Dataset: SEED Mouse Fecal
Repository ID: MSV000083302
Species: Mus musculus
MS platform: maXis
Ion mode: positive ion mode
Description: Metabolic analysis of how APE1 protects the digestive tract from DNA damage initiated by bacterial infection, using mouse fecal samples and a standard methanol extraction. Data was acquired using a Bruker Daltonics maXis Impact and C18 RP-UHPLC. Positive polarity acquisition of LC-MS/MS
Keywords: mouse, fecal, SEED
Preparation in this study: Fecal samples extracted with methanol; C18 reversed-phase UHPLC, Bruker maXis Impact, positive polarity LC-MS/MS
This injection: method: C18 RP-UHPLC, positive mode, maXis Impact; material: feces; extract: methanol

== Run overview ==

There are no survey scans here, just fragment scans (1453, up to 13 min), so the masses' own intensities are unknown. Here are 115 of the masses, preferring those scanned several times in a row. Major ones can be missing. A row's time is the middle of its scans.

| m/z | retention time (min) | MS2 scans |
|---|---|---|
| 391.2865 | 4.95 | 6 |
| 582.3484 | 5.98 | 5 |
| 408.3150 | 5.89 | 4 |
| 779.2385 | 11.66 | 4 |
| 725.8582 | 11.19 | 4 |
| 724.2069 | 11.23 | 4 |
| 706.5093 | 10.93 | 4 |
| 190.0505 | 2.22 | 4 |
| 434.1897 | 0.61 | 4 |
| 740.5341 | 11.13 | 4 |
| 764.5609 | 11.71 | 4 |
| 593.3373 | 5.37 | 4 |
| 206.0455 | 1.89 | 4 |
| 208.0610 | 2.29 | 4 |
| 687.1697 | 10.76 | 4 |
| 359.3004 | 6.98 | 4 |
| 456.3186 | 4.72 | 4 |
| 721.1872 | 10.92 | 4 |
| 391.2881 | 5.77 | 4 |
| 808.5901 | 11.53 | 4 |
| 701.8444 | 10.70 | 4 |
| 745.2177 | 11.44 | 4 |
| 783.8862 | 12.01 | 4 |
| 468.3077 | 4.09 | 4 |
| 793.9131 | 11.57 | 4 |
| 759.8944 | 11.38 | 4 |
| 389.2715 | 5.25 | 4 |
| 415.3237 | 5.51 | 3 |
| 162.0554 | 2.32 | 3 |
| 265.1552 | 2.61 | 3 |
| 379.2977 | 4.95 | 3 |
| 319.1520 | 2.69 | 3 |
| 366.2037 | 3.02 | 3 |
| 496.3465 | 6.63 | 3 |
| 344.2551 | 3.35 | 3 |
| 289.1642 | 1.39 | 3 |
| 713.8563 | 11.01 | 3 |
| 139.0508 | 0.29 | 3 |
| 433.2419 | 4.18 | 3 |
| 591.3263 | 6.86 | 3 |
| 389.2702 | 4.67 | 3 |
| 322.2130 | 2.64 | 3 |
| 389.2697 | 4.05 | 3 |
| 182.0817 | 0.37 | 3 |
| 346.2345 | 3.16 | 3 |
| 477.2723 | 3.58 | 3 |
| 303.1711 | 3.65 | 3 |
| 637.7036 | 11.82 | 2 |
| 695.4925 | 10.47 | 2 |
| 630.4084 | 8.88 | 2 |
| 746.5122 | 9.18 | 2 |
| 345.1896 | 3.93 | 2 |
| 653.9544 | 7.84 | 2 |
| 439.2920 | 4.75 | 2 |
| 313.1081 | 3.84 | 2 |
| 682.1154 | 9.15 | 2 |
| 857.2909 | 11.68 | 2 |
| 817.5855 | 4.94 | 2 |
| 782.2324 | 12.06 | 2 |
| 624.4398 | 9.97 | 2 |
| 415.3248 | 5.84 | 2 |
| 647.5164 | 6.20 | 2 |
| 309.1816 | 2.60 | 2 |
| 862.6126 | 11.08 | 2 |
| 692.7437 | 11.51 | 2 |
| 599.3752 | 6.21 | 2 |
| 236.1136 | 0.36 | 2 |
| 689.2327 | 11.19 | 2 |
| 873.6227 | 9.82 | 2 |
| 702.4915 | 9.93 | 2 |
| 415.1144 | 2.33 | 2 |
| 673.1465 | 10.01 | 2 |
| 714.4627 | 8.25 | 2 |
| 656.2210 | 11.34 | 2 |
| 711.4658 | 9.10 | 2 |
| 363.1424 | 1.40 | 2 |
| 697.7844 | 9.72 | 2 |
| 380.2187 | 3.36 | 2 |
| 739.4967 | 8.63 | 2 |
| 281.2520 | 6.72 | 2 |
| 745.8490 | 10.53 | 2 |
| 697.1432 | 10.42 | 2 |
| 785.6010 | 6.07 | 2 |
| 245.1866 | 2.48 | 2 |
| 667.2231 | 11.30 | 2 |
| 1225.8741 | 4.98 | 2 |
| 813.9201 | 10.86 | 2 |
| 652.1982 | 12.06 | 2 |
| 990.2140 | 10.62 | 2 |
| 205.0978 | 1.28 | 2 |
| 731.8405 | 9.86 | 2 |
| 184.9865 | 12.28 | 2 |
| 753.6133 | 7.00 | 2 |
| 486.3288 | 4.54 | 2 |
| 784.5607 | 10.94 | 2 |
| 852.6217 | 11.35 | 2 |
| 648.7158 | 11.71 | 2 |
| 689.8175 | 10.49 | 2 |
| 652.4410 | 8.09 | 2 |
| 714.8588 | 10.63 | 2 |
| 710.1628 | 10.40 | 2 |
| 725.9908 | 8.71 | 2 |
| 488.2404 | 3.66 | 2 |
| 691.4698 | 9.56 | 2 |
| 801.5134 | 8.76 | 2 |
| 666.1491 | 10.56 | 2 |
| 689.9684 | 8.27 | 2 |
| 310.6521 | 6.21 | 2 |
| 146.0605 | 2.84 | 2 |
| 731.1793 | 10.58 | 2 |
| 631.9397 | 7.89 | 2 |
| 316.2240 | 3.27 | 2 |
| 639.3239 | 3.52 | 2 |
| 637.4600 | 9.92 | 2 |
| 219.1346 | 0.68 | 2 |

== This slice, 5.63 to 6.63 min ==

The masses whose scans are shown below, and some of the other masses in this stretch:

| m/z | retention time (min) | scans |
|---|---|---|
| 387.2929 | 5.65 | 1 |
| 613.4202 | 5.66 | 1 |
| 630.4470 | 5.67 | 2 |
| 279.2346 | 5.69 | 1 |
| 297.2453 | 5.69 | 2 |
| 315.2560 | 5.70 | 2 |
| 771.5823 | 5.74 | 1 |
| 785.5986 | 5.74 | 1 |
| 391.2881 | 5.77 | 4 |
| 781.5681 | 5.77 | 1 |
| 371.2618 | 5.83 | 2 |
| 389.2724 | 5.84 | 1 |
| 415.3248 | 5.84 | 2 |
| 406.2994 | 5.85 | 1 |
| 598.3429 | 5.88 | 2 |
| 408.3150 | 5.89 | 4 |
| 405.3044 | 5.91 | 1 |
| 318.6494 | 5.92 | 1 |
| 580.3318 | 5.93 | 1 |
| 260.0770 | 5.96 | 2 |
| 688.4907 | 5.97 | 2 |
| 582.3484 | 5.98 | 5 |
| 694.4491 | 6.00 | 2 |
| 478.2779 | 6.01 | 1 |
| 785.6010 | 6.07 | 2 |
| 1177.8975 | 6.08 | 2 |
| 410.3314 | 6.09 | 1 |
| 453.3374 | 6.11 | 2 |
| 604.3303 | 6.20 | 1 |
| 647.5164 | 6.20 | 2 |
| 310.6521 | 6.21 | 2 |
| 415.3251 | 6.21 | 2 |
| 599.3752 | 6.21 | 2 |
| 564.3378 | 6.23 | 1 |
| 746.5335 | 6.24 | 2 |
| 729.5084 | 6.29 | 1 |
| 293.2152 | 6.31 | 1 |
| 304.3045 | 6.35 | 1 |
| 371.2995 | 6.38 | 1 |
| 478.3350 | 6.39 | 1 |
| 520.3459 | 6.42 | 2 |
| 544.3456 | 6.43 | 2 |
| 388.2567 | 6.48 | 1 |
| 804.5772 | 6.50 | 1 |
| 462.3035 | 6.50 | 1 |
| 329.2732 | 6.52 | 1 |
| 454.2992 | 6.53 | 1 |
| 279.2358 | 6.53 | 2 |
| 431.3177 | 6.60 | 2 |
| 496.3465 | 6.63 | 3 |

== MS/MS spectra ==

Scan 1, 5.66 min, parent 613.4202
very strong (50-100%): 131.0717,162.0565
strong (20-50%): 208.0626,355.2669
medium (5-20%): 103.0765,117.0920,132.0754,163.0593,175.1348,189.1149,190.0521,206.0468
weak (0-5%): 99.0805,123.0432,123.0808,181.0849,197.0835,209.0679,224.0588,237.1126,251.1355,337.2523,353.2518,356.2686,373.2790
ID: Ion formula probably C30H61O12+. A better scan would help confirm this.

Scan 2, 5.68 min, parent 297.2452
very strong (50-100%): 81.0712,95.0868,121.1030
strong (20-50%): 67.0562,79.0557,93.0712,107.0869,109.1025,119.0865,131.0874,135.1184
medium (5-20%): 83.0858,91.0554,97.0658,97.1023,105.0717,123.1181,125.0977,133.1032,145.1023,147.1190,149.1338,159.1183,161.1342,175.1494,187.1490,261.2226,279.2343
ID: A weak lead: FA 18:2;O, C18H32O3, [M+H]+. Confidence 0.55.
Peaks:
m/z 79.0557 C6H7+
m/z 81.0712 C6H9+
m/z 83.0858 C6H11+
m/z 91.0554 C7H7+
m/z 93.0712 C7H9+
m/z 95.0868 C7H11+
m/z 97.0658 C6H9O+
m/z 97.1023 C7H13+
m/z 107.0869 C8H11+
m/z 109.1025 C8H13+
m/z 119.0865 C9H11+
m/z 123.1181 C9H15+
m/z 125.0977 C8H13O+
m/z 135.1184 C10H15+
m/z 145.1023 C11H13+
m/z 149.1338 C11H17+
m/z 159.1183 C12H15+
m/z 161.1342 C12H17+
m/z 261.2226 C18H29O+ (2 H2O lost)
m/z 279.2343 C18H31O2+ (H2O lost)

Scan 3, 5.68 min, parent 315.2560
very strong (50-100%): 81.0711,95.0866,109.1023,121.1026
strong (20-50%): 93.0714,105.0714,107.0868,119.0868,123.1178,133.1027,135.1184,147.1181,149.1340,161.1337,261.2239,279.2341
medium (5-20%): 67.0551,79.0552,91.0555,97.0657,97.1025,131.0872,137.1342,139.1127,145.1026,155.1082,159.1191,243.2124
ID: Ion C18H35O4+, likely [M+H]+ of C18H34O4; structure open. Confidence 0.90.
Structure candidates for C18H34O4 [M+H]+, most likely first:
18-hydroxy-(9,10)-epoxy-octadecanoate, O=C(O)CCCCCCCC1OC1CCCCCCCCO, p=11%
other, p=89%
Peaks:
m/z 67.0551 C5H7+
m/z 79.0552 C6H7+
m/z 81.0711 C6H9+
m/z 91.0555 C7H7+
m/z 93.0714 C7H9+
m/z 95.0866 C7H11+
m/z 97.0657 C6H9O+
m/z 97.1025 C7H13+
m/z 105.0714 C8H9+
m/z 107.0868 C8H11+
m/z 109.1023 C8H13+
m/z 119.0868 C9H11+
m/z 121.1026 C9H13+
m/z 123.1178 C9H15+
m/z 131.0872 C10H11+
m/z 133.1027 C10H13+
m/z 135.1184 C10H15+
m/z 137.1342 C10H17+
m/z 139.1127 C9H15O+
m/z 145.1026 C11H13+
m/z 147.1181 C11H15+
m/z 149.1340 C11H17+
m/z 155.1082 C9H15O2+
m/z 161.1337 C12H17+
m/z 243.2124 C18H27+
m/z 261.2239 C18H29O+ (3 H2O lost)
m/z 279.2341 C18H31O2+ (2 H2O lost)

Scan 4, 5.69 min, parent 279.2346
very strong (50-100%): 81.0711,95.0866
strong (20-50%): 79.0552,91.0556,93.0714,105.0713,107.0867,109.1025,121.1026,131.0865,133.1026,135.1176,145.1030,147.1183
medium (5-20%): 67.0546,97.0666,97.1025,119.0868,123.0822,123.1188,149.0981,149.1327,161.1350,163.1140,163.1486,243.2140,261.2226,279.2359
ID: Comes out with scan 2, and the two masses fit one molecule, C18H32O3, as [M+H]+ there and [M+H-H2O]+ here. Going by this scan only: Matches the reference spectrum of FA 18:3: C18H30O2, ion [M+H]+. The chain is known only by its carbons and double bonds. Compound class: fatty acid.
Peaks:
m/z 67.0546 C5H7+
m/z 79.0552 C6H7+
m/z 81.0711 C6H9+
m/z 91.0556 C7H7+
m/z 93.0714 C7H9+
m/z 95.0866 C7H11+
m/z 97.1025 C7H13+
m/z 105.0713 C8H9+
m/z 107.0867 C8H11+
m/z 109.1025 C8H13+
m/z 119.0868 C9H11+
m/z 121.1026 C9H13+
m/z 123.0822 C8H11O+
m/z 131.0865 C10H11+
m/z 133.1026 C10H13+
m/z 135.1176 C10H15+
m/z 145.1030 C11H13+
m/z 147.1183 C11H15+
m/z 149.1327 C11H17+
m/z 163.1486 C12H19+
m/z 261.2226 C18H29O+ (H2O lost)
m/z 279.2359 precursor

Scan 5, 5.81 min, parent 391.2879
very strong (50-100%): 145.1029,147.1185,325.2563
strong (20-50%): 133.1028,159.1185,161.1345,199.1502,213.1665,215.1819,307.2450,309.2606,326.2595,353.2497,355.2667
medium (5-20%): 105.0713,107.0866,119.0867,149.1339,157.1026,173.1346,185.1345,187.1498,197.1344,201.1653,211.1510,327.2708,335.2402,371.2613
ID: [M+H]+ of C24H38O4. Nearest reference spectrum 12-Ketolithocholic acid, CC(CCC(=O)O)C1CCC2C3CCC4CC(O)CCC4(C)C3CC(=O)C12C; the fit is partial, so an isomer is as likely. Belongs to Lipids and lipid-like molecules / Steroids and steroid derivatives.
Peaks:
m/z 105.0713 C8H9+
m/z 107.0866 C8H11+
m/z 119.0867 C9H11+
m/z 133.1028 C10H13+
m/z 145.1029 C11H13+
m/z 147.1185 C11H15+
m/z 149.1339 C11H17+
m/z 157.1026 C12H13+
m/z 159.1185 C12H15+
m/z 185.1345 C14H17+
m/z 187.1498 C14H19+
m/z 199.1502 C15H19+
m/z 201.1653 C15H21+
m/z 215.1819 C16H23+
m/z 309.2606 C23H33+
m/z 327.2708 C23H35O+ (CH2O2 + H2O lost)
m/z 355.2667 C24H35O2+ (2 H2O lost)

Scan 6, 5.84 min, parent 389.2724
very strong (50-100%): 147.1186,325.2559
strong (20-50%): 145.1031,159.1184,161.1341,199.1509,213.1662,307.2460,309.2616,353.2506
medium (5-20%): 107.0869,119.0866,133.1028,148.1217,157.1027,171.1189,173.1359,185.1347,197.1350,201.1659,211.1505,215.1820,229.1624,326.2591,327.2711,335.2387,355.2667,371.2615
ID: [M+H]+ of C24H36O4; best candidate, uncertain: 3,12-Diketocholanic acid, CC(CCC(=O)O)C1CCC2C3CCC4CC(=O)CCC4(C)C3CC(=O)C12C. Confidence 0.68.
Structure candidates for C24H36O4 [M+H]+, most likely first:
3,12-Diketocholanic acid, CC(CCC(=O)O)C1CCC2C3CCC4CC(=O)CCC4(C)C3CC(=O)C12C, p=68%
7,12-Dioxo-5beta-cholan-24-oic acid, CC(CCC(=O)O)C1CCC2C3C(=O)CC4CCCCC4(C)C3CC(=O)C12C, p=3%
other, p=29%
Peaks:
m/z 107.0869 C8H11+
m/z 119.0866 C9H11+
m/z 133.1028 C10H13+
m/z 147.1186 C11H15+
m/z 157.1027 C12H13+
m/z 159.1184 C12H15+
m/z 161.1341 C12H17+
m/z 171.1189 C13H15+
m/z 185.1347 C14H17+
m/z 201.1659 C15H21+
m/z 211.1505 C16H19+
m/z 213.1662 C16H21+
m/z 215.1820 C16H23+
m/z 325.2559 C23H33O+ (CH2O2 + H2O lost)
m/z 327.2711 C23H35O+ (CH2O3 lost)
m/z 335.2387 C24H31O+ (3 H2O lost)
m/z 353.2506 C24H33O2+ (2 H2O lost)
m/z 371.2615 C24H35O3+ (H2O lost)

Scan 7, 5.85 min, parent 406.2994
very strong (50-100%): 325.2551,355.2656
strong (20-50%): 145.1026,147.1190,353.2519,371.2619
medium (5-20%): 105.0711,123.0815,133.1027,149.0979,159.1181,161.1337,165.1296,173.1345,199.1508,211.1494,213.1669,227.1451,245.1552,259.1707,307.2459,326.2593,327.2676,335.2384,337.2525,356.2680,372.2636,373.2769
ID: Appears at about the same time as scan 6, and the two masses fit one molecule, C24H36O4, as [M+H]+ there and [M+NH4]+ here. That would make the ion C24H40NO4+.

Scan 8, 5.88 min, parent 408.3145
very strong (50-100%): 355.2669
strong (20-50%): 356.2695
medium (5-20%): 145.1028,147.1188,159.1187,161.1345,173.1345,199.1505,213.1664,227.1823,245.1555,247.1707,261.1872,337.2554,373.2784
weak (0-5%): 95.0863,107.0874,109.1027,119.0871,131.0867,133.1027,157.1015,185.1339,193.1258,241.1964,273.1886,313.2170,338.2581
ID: [M+NH4]+ of C24H38O4; a weak lead is 7alpha-hydroxy-3-oxo-5beta-cholan-24-oate, CC(CCC(=O)O)C1CCC2C3C(O)CC4CC(=O)CCC4(C)C3CCC12C or something close to it. Confidence 0.67. Likely class: Steroids and steroid derivatives.
Peaks:
m/z 109.1027 C8H13+
m/z 119.0871 C9H11+
m/z 133.1027 C10H13+
m/z 145.1028 C11H13+
m/z 157.1015 C12H13+
m/z 159.1187 C12H15+
m/z 173.1345 C13H17+
m/z 185.1339 C14H17+
m/z 199.1505 C15H19+
m/z 213.1664 C16H21+
m/z 247.1707 C16H23O2+
m/z 261.1872 C17H25O2+
m/z 313.2170 C21H29O2+
m/z 337.2554 C24H33O+
m/z 355.2669 C24H35O2+ (2 H2O + NH3 lost)

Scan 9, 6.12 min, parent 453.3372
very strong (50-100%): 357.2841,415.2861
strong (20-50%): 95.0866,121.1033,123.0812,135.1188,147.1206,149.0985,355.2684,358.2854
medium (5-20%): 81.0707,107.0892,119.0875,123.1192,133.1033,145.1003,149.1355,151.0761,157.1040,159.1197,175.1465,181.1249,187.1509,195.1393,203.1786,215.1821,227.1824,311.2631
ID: By mass alone: 95.0866 C7H11+, 81.0707 C6H9+. No formula scored well. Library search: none.

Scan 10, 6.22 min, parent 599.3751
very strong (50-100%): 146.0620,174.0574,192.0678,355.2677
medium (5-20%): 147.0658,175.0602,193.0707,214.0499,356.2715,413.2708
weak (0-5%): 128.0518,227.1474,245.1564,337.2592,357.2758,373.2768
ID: Ion C34H51N2O7+, likely [M+NH4]+ of C34H47NO7; structure open.

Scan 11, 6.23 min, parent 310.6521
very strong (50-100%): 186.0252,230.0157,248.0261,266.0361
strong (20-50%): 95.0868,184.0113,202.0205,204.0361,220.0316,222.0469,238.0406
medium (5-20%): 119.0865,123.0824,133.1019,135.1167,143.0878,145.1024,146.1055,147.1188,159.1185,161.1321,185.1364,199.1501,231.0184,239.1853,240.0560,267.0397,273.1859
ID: By mass alone: 95.0868 C7H11+. No formula scored well. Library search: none.

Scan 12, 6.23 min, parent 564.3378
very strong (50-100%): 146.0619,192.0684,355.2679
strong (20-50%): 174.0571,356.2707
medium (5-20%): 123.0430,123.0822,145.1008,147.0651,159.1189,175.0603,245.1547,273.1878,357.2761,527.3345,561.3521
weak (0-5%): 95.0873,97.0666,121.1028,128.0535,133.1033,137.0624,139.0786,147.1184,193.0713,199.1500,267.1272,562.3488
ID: Appears at about the same time as scan 10, and together they fit one molecule, C34H47NO7, as [M+NH4]+ there and [M+H-H2O]+ here. That would make the ion C34H46NO6+.

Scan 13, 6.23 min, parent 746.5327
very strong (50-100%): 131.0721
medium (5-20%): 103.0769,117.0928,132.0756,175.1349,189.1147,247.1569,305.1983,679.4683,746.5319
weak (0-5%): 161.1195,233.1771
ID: Ion formula probably C36H76NO14+. Confidence 0.65. Likely class: Organooxygen compounds.
Structure candidates for C36H72O14 [M+NH4]+, most likely first:
CC(O)COC(C)COC(C)COC(C)COC(C)COC(C)COC(C)COC(C)COC(C)COC(C)COC(C)COC(C)C(=O)O (in silico), p=17%
other, p=83%
Peaks:
m/z 103.0769 C5H11O2+
m/z 131.0721 C6H11O3+
m/z 175.1349 C9H19O3+
m/z 189.1147 C12H15NO+•
m/z 247.1569 C12H23O5+
m/z 305.1983 C15H29O6+
m/z 679.4683 C35H67O12+
m/z 746.5319 precursor

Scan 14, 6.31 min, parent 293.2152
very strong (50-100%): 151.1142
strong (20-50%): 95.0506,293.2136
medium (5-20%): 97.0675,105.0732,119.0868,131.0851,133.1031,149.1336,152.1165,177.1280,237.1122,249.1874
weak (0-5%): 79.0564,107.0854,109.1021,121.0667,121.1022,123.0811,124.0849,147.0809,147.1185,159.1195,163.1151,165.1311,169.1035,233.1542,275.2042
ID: No formula scored well. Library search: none.

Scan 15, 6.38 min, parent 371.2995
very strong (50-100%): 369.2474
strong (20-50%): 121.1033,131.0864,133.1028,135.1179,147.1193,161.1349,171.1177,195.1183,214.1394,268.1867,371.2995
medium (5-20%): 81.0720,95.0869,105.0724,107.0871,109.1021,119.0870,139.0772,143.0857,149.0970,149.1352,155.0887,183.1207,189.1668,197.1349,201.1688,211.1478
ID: Ion formula probably C25H39O2+. Much of the strong signal is not assigned to this ion.

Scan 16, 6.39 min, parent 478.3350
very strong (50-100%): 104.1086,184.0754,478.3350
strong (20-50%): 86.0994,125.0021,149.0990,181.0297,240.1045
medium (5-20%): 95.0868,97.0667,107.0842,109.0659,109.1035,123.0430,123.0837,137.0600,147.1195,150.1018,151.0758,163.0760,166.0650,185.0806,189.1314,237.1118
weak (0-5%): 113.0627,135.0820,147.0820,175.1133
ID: A weak lead: LPC O-16:2, C24H48NO6P, [M+H]+. A better scan would help confirm this. Confidence 0.61.
Peaks:
m/z 95.0868 C7H11+
m/z 104.1086 C5H14NO+
m/z 109.0659 C7H9O+
m/z 135.0820 C9H11O+
m/z 137.0600 C8H9O2+
m/z 147.0820 C10H11O+
m/z 151.0758 C9H11O2+
m/z 163.0760 C10H11O2+
m/z 166.0650 C12H8N+
m/z 175.1133 C12H15O+
m/z 478.3350 precursor

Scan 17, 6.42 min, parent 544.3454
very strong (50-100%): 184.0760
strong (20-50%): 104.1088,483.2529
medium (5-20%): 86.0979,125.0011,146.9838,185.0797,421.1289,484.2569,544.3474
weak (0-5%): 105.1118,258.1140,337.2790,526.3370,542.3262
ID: Probably LPC 20:4, C28H50NO7P, as [M+H]+. Confidence 0.73.
Peaks:
m/z 86.0979 C5H12N+
m/z 125.0011 C2H6O4P+
m/z 146.9838 C4H4O4P+
m/z 184.0760 C12H10NO+
m/z 544.3474 precursor

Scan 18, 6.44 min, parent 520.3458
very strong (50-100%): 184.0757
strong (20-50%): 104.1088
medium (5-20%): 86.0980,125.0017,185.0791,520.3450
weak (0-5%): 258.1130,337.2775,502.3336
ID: Ion C26H51NO7P+, likely [M+H]+ of C26H50NO7P; structure open. Confidence 0.98. Likely class: Glycerophospholipids.
Peaks:
m/z 86.0980 C5H12N+
m/z 184.0757 C12H10NO+
m/z 502.3336 C26H49NO6P+ (H2O lost)
m/z 520.3450 precursor

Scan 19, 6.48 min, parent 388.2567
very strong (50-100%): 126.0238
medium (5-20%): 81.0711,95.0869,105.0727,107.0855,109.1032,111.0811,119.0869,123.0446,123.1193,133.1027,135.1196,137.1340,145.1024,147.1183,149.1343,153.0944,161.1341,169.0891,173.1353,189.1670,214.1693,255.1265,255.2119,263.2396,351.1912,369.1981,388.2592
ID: By mass alone: 161.1341 C12H17+, 149.1343 C11H17+, 147.1183 C11H15+, 145.1024 C11H13+, 137.1340 C10H17+, 133.1027 C10H13+, 119.0869 C9H11+, 107.0855 C8H11+, 95.0869 C7H11+, 81.0711 C6H9+. No formula scored well. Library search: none.

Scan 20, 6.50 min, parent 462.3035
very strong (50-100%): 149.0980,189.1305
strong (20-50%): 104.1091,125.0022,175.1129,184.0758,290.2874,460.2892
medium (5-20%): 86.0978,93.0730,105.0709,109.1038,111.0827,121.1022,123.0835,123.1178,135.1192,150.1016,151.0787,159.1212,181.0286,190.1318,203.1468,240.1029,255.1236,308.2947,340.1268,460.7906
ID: A weak lead: LPE O-18:3, C23H44NO6P, [M+H]+. A better scan would help confirm this. Confidence 0.67.
Peaks:
m/z 86.0978 C5H12N+
m/z 105.0709 C8H9+
m/z 121.1022 C9H13+
m/z 123.1178 C9H15+
m/z 149.0980 C10H13O+
m/z 175.1129 C12H15O+
m/z 184.0758 C12H10NO+
m/z 290.2874 C20H36N+
m/z 308.2947 C20H38NO+

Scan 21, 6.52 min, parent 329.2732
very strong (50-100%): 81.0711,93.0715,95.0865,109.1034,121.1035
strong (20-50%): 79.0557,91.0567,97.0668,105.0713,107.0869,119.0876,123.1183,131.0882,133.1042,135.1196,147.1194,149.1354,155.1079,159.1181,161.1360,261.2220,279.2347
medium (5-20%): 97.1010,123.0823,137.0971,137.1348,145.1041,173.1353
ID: A weak lead: FA 18:1;O2 methyl ester, C19H36O4, [M+H]+. Much of the strong signal is not assigned to this ion.

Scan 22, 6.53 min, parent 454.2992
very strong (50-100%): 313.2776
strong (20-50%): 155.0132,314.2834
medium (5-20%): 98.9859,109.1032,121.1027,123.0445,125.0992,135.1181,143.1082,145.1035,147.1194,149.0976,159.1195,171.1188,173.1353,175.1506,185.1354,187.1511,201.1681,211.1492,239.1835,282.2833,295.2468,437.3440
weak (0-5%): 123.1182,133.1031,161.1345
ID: Mass differences fit C2H8NO4P to 313.2776. By mass alone: 171.1188 C13H15+, 149.0976 C10H13O+, 143.1082 C8H15O2+, 135.1181 C10H15+, 121.1027 C9H13+. No formula scored well. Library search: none.

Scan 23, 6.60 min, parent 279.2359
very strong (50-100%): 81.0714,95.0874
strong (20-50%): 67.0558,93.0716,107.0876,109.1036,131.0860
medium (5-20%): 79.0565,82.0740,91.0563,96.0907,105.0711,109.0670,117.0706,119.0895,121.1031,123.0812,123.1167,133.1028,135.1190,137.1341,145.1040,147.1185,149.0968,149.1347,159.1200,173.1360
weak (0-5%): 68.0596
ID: No formula scored well. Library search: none.

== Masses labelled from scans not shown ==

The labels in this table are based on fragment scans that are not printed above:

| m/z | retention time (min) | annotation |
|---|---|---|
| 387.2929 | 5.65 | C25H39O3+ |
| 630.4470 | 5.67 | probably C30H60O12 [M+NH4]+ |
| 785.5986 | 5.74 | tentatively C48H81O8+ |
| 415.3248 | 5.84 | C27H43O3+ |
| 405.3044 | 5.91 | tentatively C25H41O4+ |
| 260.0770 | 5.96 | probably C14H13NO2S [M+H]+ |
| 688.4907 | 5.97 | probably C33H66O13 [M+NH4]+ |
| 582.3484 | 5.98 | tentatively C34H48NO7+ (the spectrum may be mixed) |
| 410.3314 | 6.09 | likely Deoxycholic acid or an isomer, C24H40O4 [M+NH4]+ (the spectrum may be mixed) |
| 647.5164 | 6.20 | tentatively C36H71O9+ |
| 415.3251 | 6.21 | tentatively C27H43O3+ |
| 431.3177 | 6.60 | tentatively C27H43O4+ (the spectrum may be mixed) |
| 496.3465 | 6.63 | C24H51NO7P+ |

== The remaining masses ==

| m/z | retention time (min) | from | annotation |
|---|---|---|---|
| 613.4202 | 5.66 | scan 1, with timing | probably [M+H]+ of the molecule that gives 630.4470 (C30H60O12) |
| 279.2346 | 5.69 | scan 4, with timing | putatively FA 18:3, C18H30O2 [M+H]+, though it may just be [M+H-H2O]+ of the molecule that gives 297.2453 (tentatively FA 18:2;O) |
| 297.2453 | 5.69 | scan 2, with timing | tentatively FA 18:2;O, C18H32O3 [M+H]+, though it may just be [M+H-H2O]+ of the molecule that gives 315.2560 (C18H34O4) |
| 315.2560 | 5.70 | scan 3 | probably C18H34O4 [M+H]+ |
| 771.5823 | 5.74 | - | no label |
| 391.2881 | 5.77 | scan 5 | tentatively 12-Ketolithocholic acid or an isomer, C24H38O4 [M+H]+ |
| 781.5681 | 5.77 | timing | probably [2M+H]+ of the molecule that gives 391.2881 (tentatively 12-Ketolithocholic acid or an isomer) |
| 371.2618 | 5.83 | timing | probably [M+H-H2O]+ of the molecule that gives 389.2724 (tentatively 3,12-Diketocholanic acid) |
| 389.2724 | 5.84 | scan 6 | tentatively 3,12-Diketocholanic acid, C24H36O4 [M+H]+ |
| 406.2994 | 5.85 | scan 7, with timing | probably [M+NH4]+ of the molecule that gives 389.2724 (tentatively 3,12-Diketocholanic acid) |
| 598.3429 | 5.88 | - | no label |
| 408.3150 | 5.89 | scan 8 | tentatively 7alpha-hydroxy-3-oxo-5beta-cholan-24-oate or an isomer, C24H38O4 [M+NH4]+ |
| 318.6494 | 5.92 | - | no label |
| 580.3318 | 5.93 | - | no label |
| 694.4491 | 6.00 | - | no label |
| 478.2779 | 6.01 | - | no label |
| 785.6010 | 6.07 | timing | probably [2M+H]+ of the molecule that gives 410.3314 (likely Deoxycholic acid or an isomer) |
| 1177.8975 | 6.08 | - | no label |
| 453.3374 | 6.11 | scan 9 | no label |
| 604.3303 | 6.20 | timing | probably [M+Na]+ of the molecule that gives 599.3752 (C34H47NO7) |
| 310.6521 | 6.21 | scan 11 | no label |
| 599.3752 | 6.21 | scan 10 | probably C34H47NO7 [M+NH4]+ |
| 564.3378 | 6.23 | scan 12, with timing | probably [M+H-H2O]+ of the molecule that gives 599.3752 (C34H47NO7) |
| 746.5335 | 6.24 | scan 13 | tentatively C36H76NO14+ |
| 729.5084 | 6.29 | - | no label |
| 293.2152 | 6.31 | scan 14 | no label |
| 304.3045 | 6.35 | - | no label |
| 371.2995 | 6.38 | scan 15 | tentatively C25H39O2+ (the spectrum may be mixed) |
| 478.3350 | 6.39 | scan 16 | tentatively LPC O-16:2, C24H48NO6P [M+H]+ |
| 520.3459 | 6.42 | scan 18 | probably C26H50NO7P [M+H]+ |
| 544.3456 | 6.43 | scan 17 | likely LPC 20:4, C28H50NO7P [M+H]+ |
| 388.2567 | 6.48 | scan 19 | no label |
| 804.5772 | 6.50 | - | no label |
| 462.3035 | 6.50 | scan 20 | tentatively LPE O-18:3, C23H44NO6P [M+H]+ |
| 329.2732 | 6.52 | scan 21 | tentatively FA 18:1;O2 methyl ester, C19H36O4 [M+H]+ (the spectrum may be mixed) |
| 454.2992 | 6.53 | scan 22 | no label |
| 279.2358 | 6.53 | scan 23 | no label |

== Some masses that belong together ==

- At 5.67 min, 2 masses probably come from one molecule, C30H60O12: 630.4470 [M+NH4]+ and 613.4202 [M+H]+.
- At 5.77 min, 2 masses probably come from one molecule, tentatively 12-Ketolithocholic acid or an isomer (C24H38O4): 391.2881 [M+H]+ and 781.5681 [2M+H]+.
- At 5.84 min, 3 masses probably come from one molecule, tentatively 3,12-Diketocholanic acid (C24H36O4): 389.2724 [M+H]+, 406.2994 [M+NH4]+ and 371.2618 [M+H-H2O]+.
- At 6.09 min, 2 masses probably come from one molecule, likely Deoxycholic acid or an isomer (C24H40O4): 410.3314 [M+NH4]+ and 785.6010 [2M+H]+.
- At 6.21 min, 3 masses probably come from one molecule, C34H47NO7: 599.3752 [M+NH4]+, 604.3303 [M+Na]+ and 564.3378 [M+H-H2O]+.